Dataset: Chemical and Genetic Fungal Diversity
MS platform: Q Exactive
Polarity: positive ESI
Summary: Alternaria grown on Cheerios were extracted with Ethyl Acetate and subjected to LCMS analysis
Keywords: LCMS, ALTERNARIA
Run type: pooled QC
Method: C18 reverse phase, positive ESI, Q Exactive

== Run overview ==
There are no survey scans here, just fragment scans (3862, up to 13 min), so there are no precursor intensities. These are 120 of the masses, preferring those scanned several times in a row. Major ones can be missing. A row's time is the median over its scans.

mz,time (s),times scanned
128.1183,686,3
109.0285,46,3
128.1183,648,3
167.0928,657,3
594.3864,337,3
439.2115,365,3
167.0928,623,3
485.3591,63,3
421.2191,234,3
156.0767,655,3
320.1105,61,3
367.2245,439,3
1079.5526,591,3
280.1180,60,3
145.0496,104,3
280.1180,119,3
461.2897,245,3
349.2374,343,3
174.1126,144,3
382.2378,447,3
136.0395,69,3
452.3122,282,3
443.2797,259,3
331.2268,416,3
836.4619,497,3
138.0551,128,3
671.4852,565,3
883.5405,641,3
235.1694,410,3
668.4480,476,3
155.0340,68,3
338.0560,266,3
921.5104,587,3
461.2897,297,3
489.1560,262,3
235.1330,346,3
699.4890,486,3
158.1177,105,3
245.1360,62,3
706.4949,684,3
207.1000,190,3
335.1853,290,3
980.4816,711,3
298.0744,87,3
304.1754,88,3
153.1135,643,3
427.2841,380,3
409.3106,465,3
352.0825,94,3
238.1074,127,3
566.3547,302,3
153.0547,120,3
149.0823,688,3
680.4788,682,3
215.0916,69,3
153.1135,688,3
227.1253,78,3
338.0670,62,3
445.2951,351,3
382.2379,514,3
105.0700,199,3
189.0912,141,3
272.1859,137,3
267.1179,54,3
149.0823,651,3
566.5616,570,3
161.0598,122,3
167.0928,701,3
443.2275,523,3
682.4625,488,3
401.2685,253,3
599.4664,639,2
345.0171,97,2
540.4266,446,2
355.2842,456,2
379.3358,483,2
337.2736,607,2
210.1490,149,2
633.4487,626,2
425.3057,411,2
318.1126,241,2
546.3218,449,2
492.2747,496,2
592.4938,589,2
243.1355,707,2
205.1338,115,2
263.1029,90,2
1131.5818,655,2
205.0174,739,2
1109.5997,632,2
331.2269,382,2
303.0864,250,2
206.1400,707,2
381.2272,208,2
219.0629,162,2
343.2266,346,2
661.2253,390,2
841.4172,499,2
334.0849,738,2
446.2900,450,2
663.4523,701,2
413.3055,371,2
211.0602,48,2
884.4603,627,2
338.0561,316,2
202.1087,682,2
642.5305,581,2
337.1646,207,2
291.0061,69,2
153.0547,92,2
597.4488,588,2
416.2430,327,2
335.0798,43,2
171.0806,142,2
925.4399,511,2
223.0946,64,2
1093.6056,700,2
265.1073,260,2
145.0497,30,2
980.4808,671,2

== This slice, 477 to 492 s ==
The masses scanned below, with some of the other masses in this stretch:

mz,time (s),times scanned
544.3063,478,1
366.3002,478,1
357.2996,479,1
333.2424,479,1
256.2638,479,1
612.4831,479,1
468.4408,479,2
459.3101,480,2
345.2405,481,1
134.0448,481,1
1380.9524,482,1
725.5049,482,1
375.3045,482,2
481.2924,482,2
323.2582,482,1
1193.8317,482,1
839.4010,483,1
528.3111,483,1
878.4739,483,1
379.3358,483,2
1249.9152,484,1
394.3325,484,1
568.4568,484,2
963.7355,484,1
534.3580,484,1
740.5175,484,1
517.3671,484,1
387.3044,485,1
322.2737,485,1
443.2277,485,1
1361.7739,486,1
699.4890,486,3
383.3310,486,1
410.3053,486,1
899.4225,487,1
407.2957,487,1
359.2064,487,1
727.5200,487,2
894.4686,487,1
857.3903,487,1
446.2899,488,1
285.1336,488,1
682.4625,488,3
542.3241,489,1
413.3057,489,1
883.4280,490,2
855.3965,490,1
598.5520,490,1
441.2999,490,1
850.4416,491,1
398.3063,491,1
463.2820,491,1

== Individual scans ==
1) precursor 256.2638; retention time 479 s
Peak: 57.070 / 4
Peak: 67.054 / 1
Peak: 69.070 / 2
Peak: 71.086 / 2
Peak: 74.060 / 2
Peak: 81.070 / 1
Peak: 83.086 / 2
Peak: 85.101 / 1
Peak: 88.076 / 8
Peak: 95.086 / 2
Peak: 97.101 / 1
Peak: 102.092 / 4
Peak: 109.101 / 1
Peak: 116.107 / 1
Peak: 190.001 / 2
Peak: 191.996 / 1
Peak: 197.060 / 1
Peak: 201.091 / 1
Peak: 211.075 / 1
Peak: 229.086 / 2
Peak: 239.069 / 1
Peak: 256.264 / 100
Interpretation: Likely Palmitamide, CCCCCCCCCCCCCCCC(N)=O or a close isomer (C16H33NO, [M+H]+). Likely class: Fatty Acyls.
Peak assignments:
- 256.264: precursor
- 116.107: C6H14NO+
- 109.101: C8H13+
- 102.092: C5H12NO+
- 97.101: C7H13+
- 95.086: C7H11+
- 88.076: C4H10NO+
- 85.101: C6H13+
- 83.086: C6H11+
- 81.070: C6H9+
- 74.060: C3H8NO+
- 71.086: C5H11+
- 69.070: C5H9+
- 67.054: C5H7+
- 57.070: C4H9+

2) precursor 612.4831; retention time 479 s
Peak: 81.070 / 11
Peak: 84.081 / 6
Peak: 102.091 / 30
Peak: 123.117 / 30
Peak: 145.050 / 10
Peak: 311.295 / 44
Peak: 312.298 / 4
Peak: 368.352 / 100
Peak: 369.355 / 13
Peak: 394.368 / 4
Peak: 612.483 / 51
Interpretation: Ion formula probably C35H66NO7+.
Peak assignments:
- 612.483: precursor
- 394.368: C25H48NO2+
- 368.352: C23H46NO2+
- 311.295: C20H39O2+
- 145.050: C6H9O4+
- 123.117: C9H15+
- 102.091: C5H12NO+
- 84.081: C5H10N+
- 81.070: C6H9+
Possible structures for C35H65NO7 [M+H]+ (probability):
- CCCCCCCCCCCCCCCCCC(=O)OCCN1C(C)(C)CC(OC(=O)CCC(=O)OCCO)CC1(C)C (in silico): 0.20
- other: 0.80

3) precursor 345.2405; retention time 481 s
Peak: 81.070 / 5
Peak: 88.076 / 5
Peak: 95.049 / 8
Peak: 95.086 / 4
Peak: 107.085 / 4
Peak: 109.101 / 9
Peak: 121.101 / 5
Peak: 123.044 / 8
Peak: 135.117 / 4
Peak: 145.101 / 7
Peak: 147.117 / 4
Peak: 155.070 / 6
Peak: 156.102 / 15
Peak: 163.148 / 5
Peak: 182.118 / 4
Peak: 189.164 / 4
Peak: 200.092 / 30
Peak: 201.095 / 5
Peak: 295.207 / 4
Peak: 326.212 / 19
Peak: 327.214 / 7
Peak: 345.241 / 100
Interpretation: Composition C20H34NaO3+; not identified further. Another ion of the same compound would help confirm this.

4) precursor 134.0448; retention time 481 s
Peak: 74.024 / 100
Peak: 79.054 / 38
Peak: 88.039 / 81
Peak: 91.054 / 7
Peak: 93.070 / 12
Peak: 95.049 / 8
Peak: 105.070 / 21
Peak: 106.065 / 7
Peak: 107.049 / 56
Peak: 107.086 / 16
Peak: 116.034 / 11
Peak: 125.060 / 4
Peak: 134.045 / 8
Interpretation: Tentatively Aspartic acid, NC(CC(=O)O)C(=O)O (C4H7NO4, [M+H]+).
Peak assignments:
- 134.045: precursor
- 116.034: C4H6NO3+
- 88.039: C3H6NO2+
- 74.024: C2H4NO2+
Possible structures for C4H7NO4 [M+H]+ (probability):
- Aspartic acid, NC(CC(=O)O)C(=O)O: 0.56
- 2-acetyloxy-2-aminoacetic acid, CC(=O)OC(N)C(=O)O: 0.03
- other: 0.41

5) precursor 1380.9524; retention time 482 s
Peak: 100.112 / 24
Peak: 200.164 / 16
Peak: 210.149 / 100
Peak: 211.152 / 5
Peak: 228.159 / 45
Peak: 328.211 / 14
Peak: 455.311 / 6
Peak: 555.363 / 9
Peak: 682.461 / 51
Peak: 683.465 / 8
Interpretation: Tentatively Enniatin A, CCC(C)C1C(=O)OC(C(C)C)C(=O)N(C)C(C(C)CC)C(=O)OC(C(C)C)C(=O)N(C)C(C(C)CC)C(=O)OC(C(C)C)C(=O)N1C or a related isomer (C36H63N3O9, [2M+NH4]+). Likely class: Peptidomimetics. Another ion of the same compound would help confirm this.
Peak assignments:
- 455.311: C24H43N2O6+
- 328.211: C17H30NO5+
- 228.159: C12H22NO3+
- 210.149: C12H20NO2+
- 200.164: C11H22NO2+
- 100.112: C6H14N+

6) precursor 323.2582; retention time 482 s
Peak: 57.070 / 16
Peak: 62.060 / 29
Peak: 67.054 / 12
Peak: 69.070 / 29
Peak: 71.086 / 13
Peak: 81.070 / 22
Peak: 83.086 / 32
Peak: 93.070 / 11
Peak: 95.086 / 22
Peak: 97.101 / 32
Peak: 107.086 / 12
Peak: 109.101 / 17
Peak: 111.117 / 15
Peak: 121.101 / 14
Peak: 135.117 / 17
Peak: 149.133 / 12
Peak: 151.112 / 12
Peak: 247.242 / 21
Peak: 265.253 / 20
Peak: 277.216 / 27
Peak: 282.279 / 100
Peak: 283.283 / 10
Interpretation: C20H35O3+; most likely C20H34O3 as [M+H]+. No structure assigned.
Peak assignments:
- 277.216: C18H29O2+
- 265.253: C18H33O+
- 247.242: C18H31+
- 151.112: C10H15O+
- 149.133: C11H17+
- 135.117: C10H15+
- 121.101: C9H13+
- 111.117: C8H15+
- 109.101: C8H13+
- 107.086: C8H11+
- 97.101: C7H13+
- 95.086: C7H11+
- 93.070: C7H9+
- 83.086: C6H11+
- 81.070: C6H9+
- 71.086: C5H11+
- 69.070: C5H9+
- 67.054: C5H7+
- 57.070: C4H9+

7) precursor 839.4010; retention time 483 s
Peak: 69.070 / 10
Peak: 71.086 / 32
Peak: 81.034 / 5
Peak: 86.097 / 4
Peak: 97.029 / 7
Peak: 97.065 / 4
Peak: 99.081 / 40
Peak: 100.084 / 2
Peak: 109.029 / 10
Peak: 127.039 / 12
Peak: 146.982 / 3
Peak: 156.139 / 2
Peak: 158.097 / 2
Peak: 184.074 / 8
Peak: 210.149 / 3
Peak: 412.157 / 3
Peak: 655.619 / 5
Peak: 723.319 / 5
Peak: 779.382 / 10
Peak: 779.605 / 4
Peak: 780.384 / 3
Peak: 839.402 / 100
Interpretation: Ion formula probably C40H64NaO17+. Another ion of the same compound would help confirm this.
Peak assignments:
- 839.402: precursor
- 779.382: C38H60NaO15+
- 723.319: C34H52NaO15+
- 127.039: C6H7O3+
- 109.029: C6H5O2+
- 99.081: C6H11O+
- 97.065: C6H9O+
- 97.029: C5H5O2+
- 81.034: C5H5O+
- 71.086: C5H11+
- 69.070: C5H9+

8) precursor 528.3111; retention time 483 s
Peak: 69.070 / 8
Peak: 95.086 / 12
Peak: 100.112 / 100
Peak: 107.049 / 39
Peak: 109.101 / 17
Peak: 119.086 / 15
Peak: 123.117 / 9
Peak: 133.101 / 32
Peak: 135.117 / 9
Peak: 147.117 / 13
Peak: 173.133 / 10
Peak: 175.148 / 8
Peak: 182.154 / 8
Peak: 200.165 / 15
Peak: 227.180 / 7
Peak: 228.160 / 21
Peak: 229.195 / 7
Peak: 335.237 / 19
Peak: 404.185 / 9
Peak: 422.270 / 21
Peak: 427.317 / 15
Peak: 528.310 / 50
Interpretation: C34H42NO4+; most likely C34H41NO4 as [M+H]+. No structure assigned.
Peak assignments:
- 528.310: precursor
- 422.270: C27H36NO3+
- 404.185: C25H26NO4+
- 335.237: C24H31O+
- 229.195: C17H25+
- 228.160: C12H22NO3+
- 227.180: C17H23+
- 200.165: C11H22NO2+
- 182.154: C11H20NO+
- 175.148: C13H19+
- 173.133: C13H17+
- 147.117: C11H15+
- 135.117: C10H15+
- 133.101: C10H13+
- 123.117: C9H15+
- 119.086: C9H11+
- 109.101: C8H13+
- 107.049: C7H7O+
- 100.112: C6H14N+
- 95.086: C7H11+
- 69.070: C5H9+
Possible structures for C34H41NO4 [M+H]+ (probability):
- Phomapyrrolidone B, CC1=CC2(C)C(=C(C)C3C4CC(C)CC(C)C4C4Oc5ccc(cc5)CC5C(O)=NC(=O)C5C(=O)C2C43)C1C: 0.06
- C=CC(C)=CC1(C)C=C(C)C2C3CC(C)CC(C)C3C3Oc4ccc(cc4)CC4C(=O)NC(=O)C4C(=O)C1C32: 0.04
- CC1=CC2(C)C(=C(C)C3C4CC(C)CC(C)C4C4Oc5ccc(cc5)CC5(O)C=C(C(=O)C2C43)C(O)=N5)C1C: 0.04
- other: 0.86

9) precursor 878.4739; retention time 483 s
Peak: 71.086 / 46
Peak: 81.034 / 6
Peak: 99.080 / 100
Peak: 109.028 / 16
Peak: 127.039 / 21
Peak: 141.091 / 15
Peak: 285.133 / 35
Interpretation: Ion formula probably C42H72NO18+.
Peak assignments:
- 285.133: C14H21O6+
- 141.091: C8H13O2+
- 127.039: C6H7O3+
- 109.028: C6H5O2+
- 99.080: C6H11O+
- 81.034: C5H5O+
- 71.086: C5H11+

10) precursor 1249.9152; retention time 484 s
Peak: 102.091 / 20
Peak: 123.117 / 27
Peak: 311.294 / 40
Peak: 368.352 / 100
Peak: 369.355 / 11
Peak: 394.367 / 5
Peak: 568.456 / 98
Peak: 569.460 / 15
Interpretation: Low-mass fragments fit 123.117 C9H15+, 102.091 C5H12NO+.

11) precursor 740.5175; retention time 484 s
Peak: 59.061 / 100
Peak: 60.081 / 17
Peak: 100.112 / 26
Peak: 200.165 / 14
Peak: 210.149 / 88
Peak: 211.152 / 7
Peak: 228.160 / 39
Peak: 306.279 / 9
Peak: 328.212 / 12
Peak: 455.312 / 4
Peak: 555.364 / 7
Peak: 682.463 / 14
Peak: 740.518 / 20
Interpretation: Composition C38H70N5O9+; not identified further. Another ion of the same compound would help confirm this.
Peak assignments:
- 740.518: precursor
- 682.463: C36H64N3O9+
- 555.364: C29H51N2O8+
- 455.312: C24H43N2O6+
- 328.212: C17H30NO5+
- 306.279: C20H36NO+
- 228.160: C12H22NO3+
- 210.149: C12H20NO2+
- 200.165: C11H22NO2+
- 100.112: C6H14N+
- 60.081: C3H10N+
- 59.061: C2H7N2+

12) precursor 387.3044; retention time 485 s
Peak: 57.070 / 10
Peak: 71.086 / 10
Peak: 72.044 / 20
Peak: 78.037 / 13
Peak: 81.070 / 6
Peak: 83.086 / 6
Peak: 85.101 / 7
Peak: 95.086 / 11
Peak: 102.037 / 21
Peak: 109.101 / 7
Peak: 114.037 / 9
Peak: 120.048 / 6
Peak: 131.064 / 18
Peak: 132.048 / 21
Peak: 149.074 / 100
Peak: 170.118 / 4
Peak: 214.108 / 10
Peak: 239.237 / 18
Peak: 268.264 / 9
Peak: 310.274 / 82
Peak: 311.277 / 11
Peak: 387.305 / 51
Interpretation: C21H43N2O2S+; most likely C21H42N2O2S as [M+H]+. No structure assigned.
Peak assignments:
- 387.305: precursor
- 310.274: C19H36NO2+
- 268.264: C17H34NO+
- 239.237: C16H31O+
- 170.118: C9H16NO2+
- 149.074: C5H13N2OS+
- 132.048: C5H10NOS+
- 131.064: C5H11N2S+
- 120.048: C4H10NOS+
- 114.037: C5H8NS+
- 109.101: C8H13+
- 102.037: C4H8NS+
- 95.086: C7H11+
- 85.101: C6H13+
- 83.086: C6H11+
- 81.070: C6H9+
- 78.037: C2H8NS+
- 72.044: C3H6NO+
- 71.086: C5H11+
- 57.070: C4H9+
Possible structures for C21H42N2O2S [M+H]+ (probability):
- CCCCCCCCCCCCCCCC(=O)NCCC(=O)NCCS (in silico): 0.14
- other: 0.86

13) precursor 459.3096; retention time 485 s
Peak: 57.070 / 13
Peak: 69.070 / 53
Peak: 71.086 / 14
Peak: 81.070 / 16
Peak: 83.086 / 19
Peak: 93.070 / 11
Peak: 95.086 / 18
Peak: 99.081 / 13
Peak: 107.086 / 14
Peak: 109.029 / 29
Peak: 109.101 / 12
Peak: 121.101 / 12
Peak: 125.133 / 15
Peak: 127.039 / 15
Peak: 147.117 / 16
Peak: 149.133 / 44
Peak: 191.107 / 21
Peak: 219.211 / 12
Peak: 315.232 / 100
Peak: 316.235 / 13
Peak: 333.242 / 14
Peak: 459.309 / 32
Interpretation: Tentatively Chaxine B, CC(C)C(C)C=CC(C)C1CCC2C(=CC(=O)OC3(C)CCC(O)CC3=O)C(=O)CCC21C or a related isomer (C28H42O5, [M+H]+).
Peak assignments:
- 459.309: precursor
- 333.242: C21H33O3+
- 315.232: C21H31O2+
- 219.211: C16H27+
- 191.107: C12H15O2+
- 149.133: C11H17+
- 147.117: C11H15+
- 127.039: C6H7O3+
- 125.133: C9H17+
- 121.101: C9H13+
- 109.101: C8H13+
- 109.029: C6H5O2+
- 107.086: C8H11+
- 99.081: C6H11O+
- 95.086: C7H11+
- 93.070: C7H9+
- 83.086: C6H11+
- 81.070: C6H9+
- 71.086: C5H11+
- 69.070: C5H9+
- 57.070: C4H9+
Possible structures for C28H42O5 [M+H]+ (probability):
- Chaxine B, CC(C)C(C)C=CC(C)C1CCC2C(=CC(=O)OC3(C)CCC(O)CC3=O)C(=O)CCC21C: 0.41
- CC(C)C(C)C=CC(C)C1CCC2C(=CC(=O)OC3CCC(C)(O)C(=O)C3)C(=O)CCC21C: 0.16
- other: 0.43

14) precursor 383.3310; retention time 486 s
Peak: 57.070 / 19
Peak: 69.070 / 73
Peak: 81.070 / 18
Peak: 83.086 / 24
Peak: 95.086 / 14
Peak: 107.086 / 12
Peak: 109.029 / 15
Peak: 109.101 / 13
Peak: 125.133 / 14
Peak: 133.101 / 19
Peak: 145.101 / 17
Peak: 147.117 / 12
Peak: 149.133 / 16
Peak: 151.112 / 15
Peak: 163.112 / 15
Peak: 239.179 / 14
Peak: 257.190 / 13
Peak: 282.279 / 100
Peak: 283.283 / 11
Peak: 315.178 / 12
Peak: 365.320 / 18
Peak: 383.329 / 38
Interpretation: Composition C27H43O+; not identified further.
Peak assignments:
- 383.329: precursor
- 365.320: C27H41+
- 257.190: C18H25O+
- 239.179: C18H23+
- 163.112: C11H15O+
- 151.112: C10H15O+
- 149.133: C11H17+
- 147.117: C11H15+
- 145.101: C11H13+
- 133.101: C10H13+
- 125.133: C9H17+
- 109.101: C8H13+
- 107.086: C8H11+
- 95.086: C7H11+
- 83.086: C6H11+
- 81.070: C6H9+
- 69.070: C5H9+
- 57.070: C4H9+

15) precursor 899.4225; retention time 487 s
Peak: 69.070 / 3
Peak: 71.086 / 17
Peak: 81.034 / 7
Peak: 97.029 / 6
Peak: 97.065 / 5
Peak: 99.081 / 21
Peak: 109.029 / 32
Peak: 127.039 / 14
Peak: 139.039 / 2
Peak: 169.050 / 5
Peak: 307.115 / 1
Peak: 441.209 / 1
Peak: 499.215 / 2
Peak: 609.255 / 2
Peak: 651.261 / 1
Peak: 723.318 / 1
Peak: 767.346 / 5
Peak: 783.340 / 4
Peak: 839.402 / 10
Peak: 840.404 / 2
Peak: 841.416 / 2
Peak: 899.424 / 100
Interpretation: Ion formula probably C42H68NaO19+.
Peak assignments:
- 899.424: precursor
- 839.402: C40H64NaO17+
- 783.340: C36H56NaO17+
- 767.346: C36H56NaO16+
- 723.318: C34H52NaO15+
- 651.261: C30H44NaO14+
- 609.255: C30H41O13+
- 499.215: C22H36NaO11+
- 441.209: C20H34NaO9+
- 307.115: C14H20NaO6+
- 169.050: C8H9O4+
- 139.039: C7H7O3+
- 127.039: C6H7O3+
- 109.029: C6H5O2+
- 99.081: C6H11O+
- 97.065: C6H9O+
- 97.029: C5H5O2+
- 81.034: C5H5O+
- 71.086: C5H11+
- 69.070: C5H9+

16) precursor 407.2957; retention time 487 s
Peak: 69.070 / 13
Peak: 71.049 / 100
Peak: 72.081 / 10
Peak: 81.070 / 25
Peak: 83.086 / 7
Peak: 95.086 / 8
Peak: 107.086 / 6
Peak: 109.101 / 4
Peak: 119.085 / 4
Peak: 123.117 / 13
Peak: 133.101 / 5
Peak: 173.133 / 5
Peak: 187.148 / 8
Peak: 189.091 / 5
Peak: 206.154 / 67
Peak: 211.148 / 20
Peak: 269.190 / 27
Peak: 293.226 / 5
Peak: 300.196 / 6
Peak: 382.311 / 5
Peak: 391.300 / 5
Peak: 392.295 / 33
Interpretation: Ion formula probably C28H39O2+. A better scan would help confirm this.
Peak assignments:
- 293.226: C22H29+
- 269.190: C19H25O+
- 211.148: C16H19+
- 189.091: C12H13O2+
- 187.148: C14H19+
- 173.133: C13H17+
- 133.101: C10H13+
- 123.117: C9H15+
- 119.085: C9H11+
- 109.101: C8H13+
- 107.086: C8H11+
- 95.086: C7H11+
- 83.086: C6H11+
- 81.070: C6H9+
- 71.049: C4H7O+
- 69.070: C5H9+

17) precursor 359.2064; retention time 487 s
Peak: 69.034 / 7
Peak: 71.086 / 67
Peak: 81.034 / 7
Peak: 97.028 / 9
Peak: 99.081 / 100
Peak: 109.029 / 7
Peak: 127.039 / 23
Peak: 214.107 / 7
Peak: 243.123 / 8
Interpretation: Composition C18H31O7+; not identified further. A better scan would help confirm this.
Peak assignments:
- 243.123: C12H19O5+
- 127.039: C6H7O3+
- 109.029: C6H5O2+
- 99.081: C6H11O+
- 97.028: C5H5O2+
- 81.034: C5H5O+
- 71.086: C5H11+
- 69.034: C4H5O+

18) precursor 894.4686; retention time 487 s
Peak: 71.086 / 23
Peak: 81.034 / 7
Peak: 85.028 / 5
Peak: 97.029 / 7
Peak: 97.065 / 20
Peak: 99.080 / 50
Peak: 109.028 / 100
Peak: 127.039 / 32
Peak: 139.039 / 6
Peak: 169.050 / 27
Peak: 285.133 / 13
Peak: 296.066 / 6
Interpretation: Ion formula probably C42H72NO19+.
Peak assignments:
- 285.133: C14H21O6+
- 169.050: C8H9O4+
- 139.039: C7H7O3+
- 127.039: C6H7O3+
- 109.028: C6H5O2+
- 99.080: C6H11O+
- 97.065: C6H9O+
- 97.029: C5H5O2+
- 85.028: C4H5O2+
- 81.034: C5H5O+
- 71.086: C5H11+

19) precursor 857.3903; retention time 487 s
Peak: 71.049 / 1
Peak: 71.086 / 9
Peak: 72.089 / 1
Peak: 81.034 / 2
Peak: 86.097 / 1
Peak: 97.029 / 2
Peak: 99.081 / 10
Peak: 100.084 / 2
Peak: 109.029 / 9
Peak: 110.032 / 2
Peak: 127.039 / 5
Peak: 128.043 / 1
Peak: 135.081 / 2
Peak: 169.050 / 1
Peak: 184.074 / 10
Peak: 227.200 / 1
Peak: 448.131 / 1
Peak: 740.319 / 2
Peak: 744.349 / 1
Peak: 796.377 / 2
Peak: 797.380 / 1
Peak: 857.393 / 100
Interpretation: Low-mass fragments fit 135.081 C9H11O+, 127.039 C6H7O3+, 109.029 C6H5O2+, 99.081 C6H11O+, 97.029 C5H5O2+, 86.097 C5H12N+, 81.034 C5H5O+, 71.086 C5H11+, 71.049 C4H7O+.

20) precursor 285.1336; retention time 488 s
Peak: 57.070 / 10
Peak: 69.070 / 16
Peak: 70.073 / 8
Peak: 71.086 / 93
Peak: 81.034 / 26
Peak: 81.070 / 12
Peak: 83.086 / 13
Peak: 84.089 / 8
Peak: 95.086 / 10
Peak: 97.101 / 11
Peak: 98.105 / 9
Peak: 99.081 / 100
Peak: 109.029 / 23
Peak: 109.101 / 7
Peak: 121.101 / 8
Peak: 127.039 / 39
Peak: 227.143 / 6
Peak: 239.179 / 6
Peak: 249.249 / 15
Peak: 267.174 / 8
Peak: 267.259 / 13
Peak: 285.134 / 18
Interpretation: Ion formula probably C14H21O6+.
Peak assignments:
- 285.134: precursor
- 127.039: C6H7O3+
- 121.101: C9H13+
- 109.101: C8H13+
- 109.029: C6H5O2+
- 99.081: C6H11O+
- 97.101: C7H13+
- 95.086: C7H11+
- 83.086: C6H11+
- 81.070: C6H9+
- 81.034: C5H5O+
- 71.086: C5H11+
- 69.070: C5H9+
- 57.070: C4H9+
Possible structures for C14H20O6 [M+H]+ (probability):
- CC(=O)OC1COC2C1OC1OC3(CCCCC3)OC12: 0.13
- other: 0.87

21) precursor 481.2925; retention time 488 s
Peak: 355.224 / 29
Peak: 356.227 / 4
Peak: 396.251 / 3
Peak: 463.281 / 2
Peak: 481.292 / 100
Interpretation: Comes out with scan 13, and together they fit one molecule, C28H42O5, as [M+H]+ there and [M+Na]+ here. So this ion is probably C28H42NaO5+.
Peak assignments:
- 481.292: precursor
- 463.281: C28H40NaO4+
- 355.224: C21H32NaO3+

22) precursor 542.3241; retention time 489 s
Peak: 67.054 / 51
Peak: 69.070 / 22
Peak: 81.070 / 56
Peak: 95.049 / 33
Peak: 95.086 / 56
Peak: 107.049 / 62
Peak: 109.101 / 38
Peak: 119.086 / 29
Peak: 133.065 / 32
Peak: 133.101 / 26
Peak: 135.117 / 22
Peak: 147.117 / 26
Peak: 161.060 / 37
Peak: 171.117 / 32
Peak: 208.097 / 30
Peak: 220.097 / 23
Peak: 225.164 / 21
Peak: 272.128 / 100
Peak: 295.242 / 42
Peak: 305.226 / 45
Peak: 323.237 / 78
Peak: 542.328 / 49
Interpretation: Ion formula probably C35H44NO4+.
Peak assignments:
- 542.328: precursor
- 323.237: C23H31O+
- 305.226: C23H29+
- 295.242: C22H31+
- 272.128: C16H18NO3+
- 225.164: C17H21+
- 220.097: C12H14NO3+
- 208.097: C11H14NO3+
- 171.117: C13H15+
- 161.060: C10H9O2+
- 147.117: C11H15+
- 135.117: C10H15+
- 133.101: C10H13+
- 133.065: C9H9O+
- 119.086: C9H11+
- 109.101: C8H13+
- 107.049: C7H7O+
- 95.086: C7H11+
- 95.049: C6H7O+
- 81.070: C6H9+
- 69.070: C5H9+
- 67.054: C5H7+

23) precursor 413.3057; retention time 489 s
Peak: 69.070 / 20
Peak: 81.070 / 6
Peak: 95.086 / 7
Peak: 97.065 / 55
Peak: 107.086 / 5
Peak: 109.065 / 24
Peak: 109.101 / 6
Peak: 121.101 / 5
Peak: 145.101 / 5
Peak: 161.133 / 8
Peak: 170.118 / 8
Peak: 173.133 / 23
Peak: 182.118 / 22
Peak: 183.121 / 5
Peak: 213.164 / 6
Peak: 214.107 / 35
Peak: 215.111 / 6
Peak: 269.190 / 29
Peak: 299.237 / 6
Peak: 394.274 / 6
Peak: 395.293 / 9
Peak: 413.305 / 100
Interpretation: Ion formula probably C27H41O3+.
Peak assignments:
- 413.305: precursor
- 299.237: C21H31O+
- 269.190: C19H25O+
- 213.164: C16H21+
- 173.133: C13H17+
- 161.133: C12H17+
- 145.101: C11H13+
- 121.101: C9H13+
- 109.101: C8H13+
- 109.065: C7H9O+
- 107.086: C8H11+
- 97.065: C6H9O+
- 95.086: C7H11+
- 81.070: C6H9+
- 69.070: C5H9+
Possible structures for C27H40O3 [M+H]+ (probability):
- spirost-4-en-3-one, CC1CCC2(OC1)OC1CC3C4CCC5=CC(=O)CCC5(C)C4CCC3(C)C1C2C: 0.44
- other: 0.56

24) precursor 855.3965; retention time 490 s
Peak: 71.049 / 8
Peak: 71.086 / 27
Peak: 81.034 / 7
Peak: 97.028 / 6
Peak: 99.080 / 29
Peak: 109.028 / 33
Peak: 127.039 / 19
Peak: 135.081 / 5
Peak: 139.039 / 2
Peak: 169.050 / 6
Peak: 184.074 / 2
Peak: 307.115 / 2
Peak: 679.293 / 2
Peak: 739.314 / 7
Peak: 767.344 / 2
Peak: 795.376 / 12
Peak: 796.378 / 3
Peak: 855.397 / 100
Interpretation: Precursor loses C2H4O2 to 795.376. Low-mass fragments fit 169.050 C8H9O4+, 139.039 C7H7O3+, 135.081 C9H11O+, 127.039 C6H7O3+, 109.028 C6H5O2+, 99.080 C6H11O+, 97.028 C5H5O2+, 81.034 C5H5O+, 71.086 C5H11+, 71.049 C4H7O+.

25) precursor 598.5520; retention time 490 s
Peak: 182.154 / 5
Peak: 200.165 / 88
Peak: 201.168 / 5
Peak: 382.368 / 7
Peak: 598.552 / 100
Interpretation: Ion formula probably C35H72N3O4+.
Peak assignments:
- 598.552: precursor
- 382.368: C24H48NO2+
- 200.165: C11H22NO2+
- 182.154: C11H20NO+

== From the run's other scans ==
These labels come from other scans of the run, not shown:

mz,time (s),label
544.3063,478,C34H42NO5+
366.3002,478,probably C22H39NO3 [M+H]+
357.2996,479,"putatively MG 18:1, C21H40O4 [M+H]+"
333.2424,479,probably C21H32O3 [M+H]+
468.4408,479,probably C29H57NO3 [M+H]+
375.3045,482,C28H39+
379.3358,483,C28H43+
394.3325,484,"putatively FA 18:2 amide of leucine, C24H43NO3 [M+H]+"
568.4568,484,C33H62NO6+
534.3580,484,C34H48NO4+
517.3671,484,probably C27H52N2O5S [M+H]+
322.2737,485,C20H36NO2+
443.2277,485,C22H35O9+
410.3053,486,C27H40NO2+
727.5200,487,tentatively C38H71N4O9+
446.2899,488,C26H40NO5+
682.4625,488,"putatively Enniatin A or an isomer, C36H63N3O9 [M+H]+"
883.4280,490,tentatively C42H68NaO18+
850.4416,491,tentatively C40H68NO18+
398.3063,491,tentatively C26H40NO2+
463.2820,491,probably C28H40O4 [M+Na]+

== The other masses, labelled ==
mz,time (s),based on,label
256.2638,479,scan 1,"likely Palmitamide or an isomer, C16H33NO [M+H]+, usually a lab contaminant"
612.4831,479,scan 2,tentatively C35H66NO7+
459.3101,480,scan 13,"tentatively Chaxine B or an isomer, C28H42O5 [M+H]+"
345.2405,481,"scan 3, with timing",probably [M+Na]+ of the molecule that gives 323.2582 (C20H34O3)
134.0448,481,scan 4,"tentatively Aspartic acid, C4H7NO4 [M+H]+"
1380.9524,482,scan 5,"tentatively Enniatin A or an isomer, C36H63N3O9 [2M+NH4]+"
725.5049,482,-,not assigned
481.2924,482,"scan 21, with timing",probably [M+Na]+ of the molecule that gives 459.3101 (tentatively Chaxine B or an isomer)
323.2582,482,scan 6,probably C20H34O3 [M+H]+
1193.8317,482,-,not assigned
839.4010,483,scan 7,tentatively C40H64NaO17+
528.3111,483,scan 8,probably C34H41NO4 [M+H]+
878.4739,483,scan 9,tentatively C42H72NO18+
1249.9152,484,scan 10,not assigned
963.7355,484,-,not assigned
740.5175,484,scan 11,probably C38H70N5O9+
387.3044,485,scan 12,probably C21H42N2O2S [M+H]+
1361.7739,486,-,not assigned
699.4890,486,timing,probably [M+NH4]+ of the molecule that gives 682.4625 (putatively Enniatin A or an isomer)
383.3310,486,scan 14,C27H43O+
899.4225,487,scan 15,tentatively C42H68NaO19+
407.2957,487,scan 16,tentatively C28H39O2+
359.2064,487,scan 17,probably C18H31O7+
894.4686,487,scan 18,tentatively C42H72NO19+
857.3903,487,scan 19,not assigned
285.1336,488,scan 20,tentatively C14H21O6+
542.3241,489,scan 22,tentatively C35H44NO4+
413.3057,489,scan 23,tentatively C27H41O3+
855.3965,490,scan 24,not assigned
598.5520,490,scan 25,tentatively C35H72N3O4+
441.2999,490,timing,probably [M+H]+ of the molecule that gives 463.2820 (C28H40O4)

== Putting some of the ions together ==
- At 480 s, 2 masses probably come from one molecule, tentatively Chaxine B or an isomer (C28H42O5): 459.3101 [M+H]+ and 481.2924 [M+Na]+.
- At 482 s, 2 masses probably come from one molecule, C20H34O3: 323.2582 [M+H]+ and 345.2405 [M+Na]+.
- At 488 s, 2 masses probably come from one molecule, putatively Enniatin A or an isomer (C36H63N3O9): 682.4625 [M+H]+ and 699.4890 [M+NH4]+.
- At 491 s, 2 masses probably come from one molecule, C28H40O4: 463.2820 [M+Na]+ and 441.2999 [M+H]+.